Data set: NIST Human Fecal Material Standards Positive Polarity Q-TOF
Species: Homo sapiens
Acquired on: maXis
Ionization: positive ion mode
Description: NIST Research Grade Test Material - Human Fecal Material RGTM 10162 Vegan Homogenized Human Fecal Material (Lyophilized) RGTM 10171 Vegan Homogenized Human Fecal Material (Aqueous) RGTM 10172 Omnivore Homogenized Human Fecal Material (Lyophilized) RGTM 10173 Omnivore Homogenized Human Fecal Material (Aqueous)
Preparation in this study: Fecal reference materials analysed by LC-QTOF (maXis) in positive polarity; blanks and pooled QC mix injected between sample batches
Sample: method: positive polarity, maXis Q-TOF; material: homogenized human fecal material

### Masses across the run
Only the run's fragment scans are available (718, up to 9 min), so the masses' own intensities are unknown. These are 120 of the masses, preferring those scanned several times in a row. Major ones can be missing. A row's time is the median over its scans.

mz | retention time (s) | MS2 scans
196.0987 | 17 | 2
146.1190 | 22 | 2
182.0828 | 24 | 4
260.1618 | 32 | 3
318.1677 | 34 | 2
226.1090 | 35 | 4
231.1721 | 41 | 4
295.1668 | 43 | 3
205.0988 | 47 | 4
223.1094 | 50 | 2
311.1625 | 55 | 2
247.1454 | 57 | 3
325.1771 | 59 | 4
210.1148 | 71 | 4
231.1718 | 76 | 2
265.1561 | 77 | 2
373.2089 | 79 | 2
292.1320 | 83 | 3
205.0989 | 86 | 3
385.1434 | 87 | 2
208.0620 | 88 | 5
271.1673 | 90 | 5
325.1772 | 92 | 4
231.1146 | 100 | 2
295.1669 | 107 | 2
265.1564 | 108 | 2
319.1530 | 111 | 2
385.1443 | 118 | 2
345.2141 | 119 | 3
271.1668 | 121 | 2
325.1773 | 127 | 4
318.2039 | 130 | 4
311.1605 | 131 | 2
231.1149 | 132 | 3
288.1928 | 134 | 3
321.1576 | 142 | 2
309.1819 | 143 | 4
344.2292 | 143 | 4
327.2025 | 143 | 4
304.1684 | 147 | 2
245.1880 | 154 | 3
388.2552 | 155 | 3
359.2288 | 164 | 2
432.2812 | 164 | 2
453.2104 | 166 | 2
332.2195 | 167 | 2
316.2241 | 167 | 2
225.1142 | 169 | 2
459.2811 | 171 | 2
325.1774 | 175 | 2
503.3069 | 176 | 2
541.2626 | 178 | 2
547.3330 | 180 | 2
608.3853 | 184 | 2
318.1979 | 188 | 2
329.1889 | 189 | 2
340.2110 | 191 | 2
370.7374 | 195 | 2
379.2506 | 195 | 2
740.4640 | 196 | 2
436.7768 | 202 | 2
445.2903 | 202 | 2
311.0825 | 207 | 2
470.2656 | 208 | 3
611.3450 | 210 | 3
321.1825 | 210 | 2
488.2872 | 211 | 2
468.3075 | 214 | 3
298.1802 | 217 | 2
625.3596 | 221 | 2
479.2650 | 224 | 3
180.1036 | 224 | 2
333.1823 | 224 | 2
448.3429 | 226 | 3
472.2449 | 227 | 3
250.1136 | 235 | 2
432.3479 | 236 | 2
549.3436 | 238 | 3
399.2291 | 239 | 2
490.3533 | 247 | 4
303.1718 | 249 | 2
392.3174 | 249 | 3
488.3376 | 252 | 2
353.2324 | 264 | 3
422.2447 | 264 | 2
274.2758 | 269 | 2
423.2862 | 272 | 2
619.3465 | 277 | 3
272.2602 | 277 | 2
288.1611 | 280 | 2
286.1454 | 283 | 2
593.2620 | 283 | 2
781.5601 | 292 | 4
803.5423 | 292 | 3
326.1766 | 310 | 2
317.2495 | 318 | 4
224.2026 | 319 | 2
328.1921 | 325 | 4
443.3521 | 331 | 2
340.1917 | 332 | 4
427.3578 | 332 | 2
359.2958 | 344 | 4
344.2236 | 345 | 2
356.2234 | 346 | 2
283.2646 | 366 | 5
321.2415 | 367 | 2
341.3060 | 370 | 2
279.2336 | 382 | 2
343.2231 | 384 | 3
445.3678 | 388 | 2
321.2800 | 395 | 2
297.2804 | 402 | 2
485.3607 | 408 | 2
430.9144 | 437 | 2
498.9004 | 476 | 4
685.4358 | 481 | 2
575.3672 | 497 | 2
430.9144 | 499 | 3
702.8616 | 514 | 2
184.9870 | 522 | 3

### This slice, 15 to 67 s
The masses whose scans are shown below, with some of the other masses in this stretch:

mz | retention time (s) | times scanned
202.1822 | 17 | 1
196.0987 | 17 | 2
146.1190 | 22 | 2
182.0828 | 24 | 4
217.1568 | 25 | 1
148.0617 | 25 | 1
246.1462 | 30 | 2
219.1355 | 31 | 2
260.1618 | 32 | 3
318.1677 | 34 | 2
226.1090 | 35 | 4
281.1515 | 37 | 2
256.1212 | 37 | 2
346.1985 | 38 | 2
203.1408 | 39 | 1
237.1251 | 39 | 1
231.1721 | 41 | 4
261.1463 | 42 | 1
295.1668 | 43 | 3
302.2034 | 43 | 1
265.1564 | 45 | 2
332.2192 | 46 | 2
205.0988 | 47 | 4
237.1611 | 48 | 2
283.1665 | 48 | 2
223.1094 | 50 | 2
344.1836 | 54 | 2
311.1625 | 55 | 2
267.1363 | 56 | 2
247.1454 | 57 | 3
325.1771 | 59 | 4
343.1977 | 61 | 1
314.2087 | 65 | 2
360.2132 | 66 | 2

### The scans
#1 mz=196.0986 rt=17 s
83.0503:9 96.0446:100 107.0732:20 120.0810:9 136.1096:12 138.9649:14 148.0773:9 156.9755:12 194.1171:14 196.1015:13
Likely formula C10H13NO3 ([M+H]+, ion C10H14NO3+). A better scan would help confirm this.

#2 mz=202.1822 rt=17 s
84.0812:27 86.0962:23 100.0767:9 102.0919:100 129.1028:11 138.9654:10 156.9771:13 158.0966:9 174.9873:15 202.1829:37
Likely formula C11H23NO2 ([M+H]+, ion C11H24NO2+).

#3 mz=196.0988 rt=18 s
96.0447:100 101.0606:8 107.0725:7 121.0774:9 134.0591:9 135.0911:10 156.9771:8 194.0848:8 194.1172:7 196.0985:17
Likely formula C10H13NO3 ([M+H]+, ion C10H14NO3+).

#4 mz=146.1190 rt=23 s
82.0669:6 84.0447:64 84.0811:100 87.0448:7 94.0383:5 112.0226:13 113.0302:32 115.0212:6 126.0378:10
The ion is C7H16NO2+.

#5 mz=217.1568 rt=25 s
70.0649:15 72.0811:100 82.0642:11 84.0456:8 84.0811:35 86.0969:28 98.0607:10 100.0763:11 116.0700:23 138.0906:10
Ion formula probably C10H21N2O3+.

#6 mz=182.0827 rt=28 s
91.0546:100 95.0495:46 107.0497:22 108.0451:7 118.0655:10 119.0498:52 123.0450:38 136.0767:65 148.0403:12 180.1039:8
Losses: CH2O2 (formic acid (or H2O + CO)) to 136.0767. Characteristic ions: 136.0767 tyrosine immonium, 91.0546 benzyl/tropylium. Formula C9H11NO3, ion [M+H]+. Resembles Tyrosine (C(N)(Cc1ccc(O)cc1)C(=O)O) but not peak for peak; possibly an isomer.

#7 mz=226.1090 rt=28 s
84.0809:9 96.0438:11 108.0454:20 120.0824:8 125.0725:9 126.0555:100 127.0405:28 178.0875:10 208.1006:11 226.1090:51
Peaks explained: 127.0405 C6H7O3+, 126.0555 C6H8NO2+, 108.0454 C6H6NO+, 96.0438 C5H6NO+. Likely formula C11H15NO4 ([M+H]+, ion C11H16NO4+).

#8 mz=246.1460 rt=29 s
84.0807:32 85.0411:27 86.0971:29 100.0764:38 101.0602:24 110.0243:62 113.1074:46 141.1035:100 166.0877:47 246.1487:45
Tentatively Asn-Leu, CC(C)CC(NC(=O)C(N)CC(N)=O)C(=O)O or a related isomer (C10H19N3O4, [M+H]+).

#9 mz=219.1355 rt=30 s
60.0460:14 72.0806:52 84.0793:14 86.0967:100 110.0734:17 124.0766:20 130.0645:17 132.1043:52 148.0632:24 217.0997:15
Fragments: 132.1043 C6H14NO2+, 124.0766 C7H10NO+, 86.0967 C5H12N+, 72.0806 C4H10N+. Likely formula C9H18N2O4 ([M+H]+, ion C9H19N2O4+).
Candidates for C9H18N2O4 [M+H]+, with the chance of each:
- Serylleucine, CC(C)CC(NC(=O)C(N)CO)C(=O)O, p=0.22
- Ser-Ile, CCC(C)C(NC(=O)C(N)CO)C(=O)O, p=0.14
- not listed, p=0.64

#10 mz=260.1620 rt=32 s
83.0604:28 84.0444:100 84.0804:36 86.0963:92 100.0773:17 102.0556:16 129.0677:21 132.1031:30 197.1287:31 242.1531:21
Likely formula C11H21N3O4 ([M+H]+, ion C11H22N3O4+). Likely class: Carboxylic acids and derivatives.
Candidates for C11H21N3O4 [M+H]+, with the chance of each:
- Gln-Leu, CC(C)CC(NC(=O)C(N)CCC(N)=O)C(=O)O, p=0.54
- Gln-Ile, CCC(C)C(NC(=O)C(N)CCC(N)=O)C(=O)O, p=0.05
- not listed, p=0.41

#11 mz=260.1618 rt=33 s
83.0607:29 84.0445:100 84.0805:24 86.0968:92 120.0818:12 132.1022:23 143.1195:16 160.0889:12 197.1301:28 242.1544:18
Fragment formulas: 86.0968 C5H12N+, 84.0445 C4H6NO+. Likely formula C11H21N3O4 ([M+H]+, ion C11H22N3O4+). Likely class: Carboxylic acids and derivatives.
Candidates for C11H21N3O4 [M+H]+, with the chance of each:
- Gln-Leu, CC(C)CC(NC(=O)C(N)CCC(N)=O)C(=O)O, p=0.54
- Gln-Ile, CCC(C)C(NC(=O)C(N)CCC(N)=O)C(=O)O, p=0.05
- not listed, p=0.41

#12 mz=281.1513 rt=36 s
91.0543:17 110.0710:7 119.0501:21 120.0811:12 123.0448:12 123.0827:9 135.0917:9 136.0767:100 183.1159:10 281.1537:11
Fragments: 183.1159 C9H15N2O2+, 136.0767 C8H10NO+, 123.0448 C7H7O2+, 120.0811 C8H10N+, 119.0501 C8H7O+, 91.0543 C7H7+. Tentatively Tyrosyl-Valine, CC(C)C(NC(=O)C(N)Cc1ccc(O)cc1)C(=O)O or a related isomer (C14H20N2O4, [M+H]+). Likely class: Carboxylic acids and derivatives.

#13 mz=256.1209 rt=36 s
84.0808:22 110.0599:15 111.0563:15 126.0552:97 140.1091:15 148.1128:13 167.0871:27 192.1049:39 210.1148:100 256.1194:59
Ion formula probably C12H18NO5+.

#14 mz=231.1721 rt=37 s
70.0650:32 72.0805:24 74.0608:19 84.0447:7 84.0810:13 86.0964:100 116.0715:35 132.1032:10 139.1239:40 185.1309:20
Fragment formulas: 139.1239 C8H15N2+, 86.0964 C5H12N+. Tentatively H-Ile-Val-OH, CCC(C)C(N)C(=O)NC(C(=O)O)C(C)C or a related isomer (C11H22N2O3, [M+H]+). Likely class: Carboxylic acids and derivatives.
Candidates for C11H22N2O3 [M+H]+, with the chance of each:
- H-Ile-Val-OH, CCC(C)C(N)C(=O)NC(C(=O)O)C(C)C, p=0.10
- Leucylvaline, CC(C)CC(N)C(=O)NC(C(=O)O)C(C)C, p=0.09
- not listed, p=0.81

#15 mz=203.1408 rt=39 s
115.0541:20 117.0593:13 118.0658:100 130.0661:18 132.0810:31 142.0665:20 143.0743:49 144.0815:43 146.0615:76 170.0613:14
Fragment formulas: 132.0810 C9H10N+, 118.0658 C8H8N+. Tentatively Ala-Leu, CC(C)CC(NC(=O)C(C)N)C(=O)O or a related isomer (C9H18N2O3, [M+H]+). Some main peaks are unassigned, so the spectrum may be mixed.

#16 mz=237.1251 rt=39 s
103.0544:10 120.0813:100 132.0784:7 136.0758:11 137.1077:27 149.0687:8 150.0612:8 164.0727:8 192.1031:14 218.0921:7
Fragments: 192.1031 C11H14NO2+, 137.1077 C8H13N2+, 120.0813 C8H10N+. Likely formula C12H16N2O3 ([M+H]+, ion C12H17N2O3+).

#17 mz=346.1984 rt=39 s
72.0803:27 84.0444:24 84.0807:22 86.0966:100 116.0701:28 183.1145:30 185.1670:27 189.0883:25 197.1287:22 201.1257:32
Fragments: 201.1257 C9H17N2O3+, 183.1145 C9H15N2O2+, 86.0966 C5H12N+. Likely formula C15H27N3O6 ([M+H]+, ion C15H28N3O6+).
Candidates for C15H27N3O6 [M+H]+, with the chance of each:
- Leu-Asp-Val, CC(C)CC(N)C(=O)NC(CC(=O)O)C(=O)NC(C(=O)O)C(C)C, p=0.15
- Asp-Ile-Val, CCC(C)C(NC(=O)C(N)CC(=O)O)C(=O)NC(C(=O)O)C(C)C, p=0.12
- Asp-Leu-Val, CC(C)CC(NC(=O)C(N)CC(=O)O)C(=O)NC(C(=O)O)C(C)C, p=0.06
- Leu-Val-Asp, CC(C)CC(N)C(=O)NC(C(=O)NC(CC(=O)O)C(=O)O)C(C)C, p=0.05
- not listed, p=0.62

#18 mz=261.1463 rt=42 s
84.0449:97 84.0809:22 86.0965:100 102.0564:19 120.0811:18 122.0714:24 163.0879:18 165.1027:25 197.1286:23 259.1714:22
Assigned product ions: 165.1027 C9H13N2O+, 86.0965 C5H12N+, 84.0449 C4H6NO+. Ion formula probably C11H21N2O5+.
Candidates for C11H20N2O5 [M+H]+, with the chance of each:
- Glu-Leu, CC(C)CC(NC(=O)C(N)CCC(=O)O)C(=O)O, p=0.15
- gamma-Glu-Ile, CCC(C)C(NC(=O)CCC(N)C(=O)O)C(=O)O, p=0.04
- 2-[(2-amino-4-carboxybutanoyl)amino]hexanoic acid, CCCCC(NC(=O)C(N)CCC(=O)O)C(=O)O, p=0.03
- not listed, p=0.78

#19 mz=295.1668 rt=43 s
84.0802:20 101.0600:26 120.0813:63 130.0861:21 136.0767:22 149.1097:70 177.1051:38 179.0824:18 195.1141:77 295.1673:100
Likely formula C15H22N2O4 ([M+H]+, ion C15H23N2O4+). A better scan would help confirm this.

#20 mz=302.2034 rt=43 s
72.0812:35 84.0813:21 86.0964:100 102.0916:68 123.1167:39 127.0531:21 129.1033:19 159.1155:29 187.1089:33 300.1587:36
Fragments with one fitting formula: 86.0964 C5H12N+, 84.0813 C5H10N+, 72.0812 C4H10N+.

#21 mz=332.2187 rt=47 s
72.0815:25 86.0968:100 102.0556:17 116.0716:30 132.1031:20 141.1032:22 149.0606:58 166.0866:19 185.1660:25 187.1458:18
Ion formula probably C15H30N3O5+. A better scan would help confirm this.
Candidates for C15H29N3O5 [M+H]+, with the chance of each:
- Leu-Val-Thr, CC(C)CC(N)C(=O)NC(C(=O)NC(C(=O)O)C(C)O)C(C)C, p=0.11
- Ile-Ser-Ile, CCC(C)C(N)C(=O)NC(CO)C(=O)NC(C(=O)O)C(C)CC, p=0.09
- Leu-Thr-Val, CC(C)CC(N)C(=O)NC(C(=O)NC(C(=O)O)C(C)C)C(C)O, p=0.08
- Ile-Val-Thr, CCC(C)C(N)C(=O)NC(C(=O)NC(C(=O)O)C(C)O)C(C)C, p=0.04
- not listed, p=0.68

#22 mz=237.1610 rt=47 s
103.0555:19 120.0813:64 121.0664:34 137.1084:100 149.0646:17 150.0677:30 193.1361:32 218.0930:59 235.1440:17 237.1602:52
No annotation.

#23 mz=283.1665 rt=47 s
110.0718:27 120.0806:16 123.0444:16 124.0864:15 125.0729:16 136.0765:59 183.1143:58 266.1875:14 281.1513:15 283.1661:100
Tentative formulas, best first: C14H23N2O4+, score 0.85. The first would be C14H22N2O4 as [M+H]+. Under C14H23N2O4+: assigned product ions: 183.1143 C9H15N2O2+, 136.0765 C8H10NO+.

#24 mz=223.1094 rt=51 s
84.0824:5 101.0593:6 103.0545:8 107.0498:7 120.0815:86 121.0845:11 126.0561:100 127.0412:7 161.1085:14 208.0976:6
Likely formula C11H14N2O3 ([M+H]+, ion C11H15N2O3+). Likely class: Carboxylic acids and derivatives.
Candidates for C11H14N2O3 [M+H]+, with the chance of each:
- Glycyl-phenylalanine, NCC(=O)NC(Cc1ccccc1)C(=O)O, p=0.42
- not listed, p=0.58

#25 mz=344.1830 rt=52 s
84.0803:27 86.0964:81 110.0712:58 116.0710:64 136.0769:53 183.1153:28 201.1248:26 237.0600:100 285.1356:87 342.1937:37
Ion formula probably C20H26NO4+.

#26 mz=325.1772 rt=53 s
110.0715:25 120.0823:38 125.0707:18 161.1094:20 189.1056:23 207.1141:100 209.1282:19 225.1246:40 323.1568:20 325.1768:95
Ion formula probably C16H25N2O5+. This spectrum alone may not be enough to confirm it.

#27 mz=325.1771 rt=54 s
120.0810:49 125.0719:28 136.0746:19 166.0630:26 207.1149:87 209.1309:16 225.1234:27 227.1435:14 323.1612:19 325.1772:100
Ion formula probably C16H25N2O5+. This spectrum alone may not be enough to confirm it.

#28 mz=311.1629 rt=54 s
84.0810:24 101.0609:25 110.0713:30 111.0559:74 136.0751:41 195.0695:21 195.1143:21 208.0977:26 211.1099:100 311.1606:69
Tentative formulas, best first: C15H23N2O5+, score 0.10. Fragments with one fitting formula: 84.0810 C5H10N+.

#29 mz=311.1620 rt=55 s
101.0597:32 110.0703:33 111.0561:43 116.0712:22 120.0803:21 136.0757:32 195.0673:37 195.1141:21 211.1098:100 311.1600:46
Tentative formulas, best first: C15H23N2O5+, score 0.21. Fragments with one fitting formula: 116.0712 C5H10NO2+.

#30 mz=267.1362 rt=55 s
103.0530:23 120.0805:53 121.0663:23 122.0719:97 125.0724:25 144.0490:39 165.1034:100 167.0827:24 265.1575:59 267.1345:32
Ion formula probably C13H19N2O4+.
Candidates for C13H18N2O4 [M+H]+, with the chance of each:
- H-Thr-Phe-OH, CC(O)C(N)C(=O)NC(Cc1ccccc1)C(=O)O, p=0.18
- not listed, p=0.82

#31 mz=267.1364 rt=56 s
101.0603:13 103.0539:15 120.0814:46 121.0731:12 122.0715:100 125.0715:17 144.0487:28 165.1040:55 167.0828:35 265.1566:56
Ion formula probably C13H19N2O4+.
Candidates for C13H18N2O4 [M+H]+, with the chance of each:
- H-Thr-Phe-OH, CC(O)C(N)C(=O)NC(Cc1ccccc1)C(=O)O, p=0.17
- not listed, p=0.83

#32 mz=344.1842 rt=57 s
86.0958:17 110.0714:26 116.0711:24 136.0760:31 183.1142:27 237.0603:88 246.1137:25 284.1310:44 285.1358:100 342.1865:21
Ion formula probably C20H26NO4+.

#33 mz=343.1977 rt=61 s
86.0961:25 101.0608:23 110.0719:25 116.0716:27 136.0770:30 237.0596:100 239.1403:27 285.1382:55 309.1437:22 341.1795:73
Fragments with one fitting formula: 116.0716 C5H10NO2+, 86.0961 C5H12N+.

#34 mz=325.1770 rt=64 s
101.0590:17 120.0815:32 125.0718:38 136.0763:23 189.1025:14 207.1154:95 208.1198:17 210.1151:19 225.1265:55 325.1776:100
Tentative formulas, best first: C16H25N2O5+, score 0.79. The first would be C16H24N2O5 as [M+H]+.

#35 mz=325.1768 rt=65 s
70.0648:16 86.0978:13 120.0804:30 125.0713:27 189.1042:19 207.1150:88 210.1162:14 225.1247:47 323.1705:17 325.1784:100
Tentative formulas, best first: C16H25N2O5+, score 0.74. The first would be C16H24N2O5 as [M+H]+. Fragments with one fitting formula: 86.0978 C5H12N+, 70.0648 C4H8N+.

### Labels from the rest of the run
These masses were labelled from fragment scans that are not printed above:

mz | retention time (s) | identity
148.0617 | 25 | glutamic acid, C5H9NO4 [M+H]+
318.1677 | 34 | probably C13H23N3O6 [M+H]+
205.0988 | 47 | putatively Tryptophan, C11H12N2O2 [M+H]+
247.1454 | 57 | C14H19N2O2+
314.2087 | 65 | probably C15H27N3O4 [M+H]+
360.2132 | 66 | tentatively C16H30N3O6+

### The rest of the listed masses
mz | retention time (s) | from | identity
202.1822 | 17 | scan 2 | probably C11H23NO2 [M+H]+
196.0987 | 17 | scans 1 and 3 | probably C10H13NO3 [M+H]+
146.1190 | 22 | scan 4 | C7H16NO2+
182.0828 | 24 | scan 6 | tentatively Tyrosine or an isomer, C9H11NO3 [M+H]+
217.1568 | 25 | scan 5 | tentatively C10H21N2O3+
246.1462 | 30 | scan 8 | tentatively Asn-Leu or an isomer, C10H19N3O4 [M+H]+
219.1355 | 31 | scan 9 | probably C9H18N2O4 [M+H]+
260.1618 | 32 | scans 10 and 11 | probably C11H21N3O4 [M+H]+
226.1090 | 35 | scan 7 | probably C11H15NO4 [M+H]+
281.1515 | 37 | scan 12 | tentatively Tyrosyl-Valine or an isomer, C14H20N2O4 [M+H]+
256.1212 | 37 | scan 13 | tentatively C12H18NO5+
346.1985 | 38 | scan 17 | probably C15H27N3O6 [M+H]+
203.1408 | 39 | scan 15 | tentatively Ala-Leu or an isomer, C9H18N2O3 [M+H]+ (the spectrum may be mixed)
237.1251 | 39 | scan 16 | probably C12H16N2O3 [M+H]+
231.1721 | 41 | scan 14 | tentatively H-Ile-Val-OH or an isomer, C11H22N2O3 [M+H]+
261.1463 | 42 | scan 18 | tentatively C11H21N2O5+
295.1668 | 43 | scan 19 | probably C15H22N2O4 [M+H]+
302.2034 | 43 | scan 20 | no label
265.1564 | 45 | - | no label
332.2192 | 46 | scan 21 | tentatively C15H30N3O5+
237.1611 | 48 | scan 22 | no label
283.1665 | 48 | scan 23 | no label
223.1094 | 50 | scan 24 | probably C11H14N2O3 [M+H]+
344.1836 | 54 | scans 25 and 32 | tentatively C20H26NO4+
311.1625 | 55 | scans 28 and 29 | no label
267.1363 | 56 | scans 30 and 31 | tentatively C13H19N2O4+
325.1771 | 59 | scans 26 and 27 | tentatively C16H25N2O5+
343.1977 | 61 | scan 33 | no label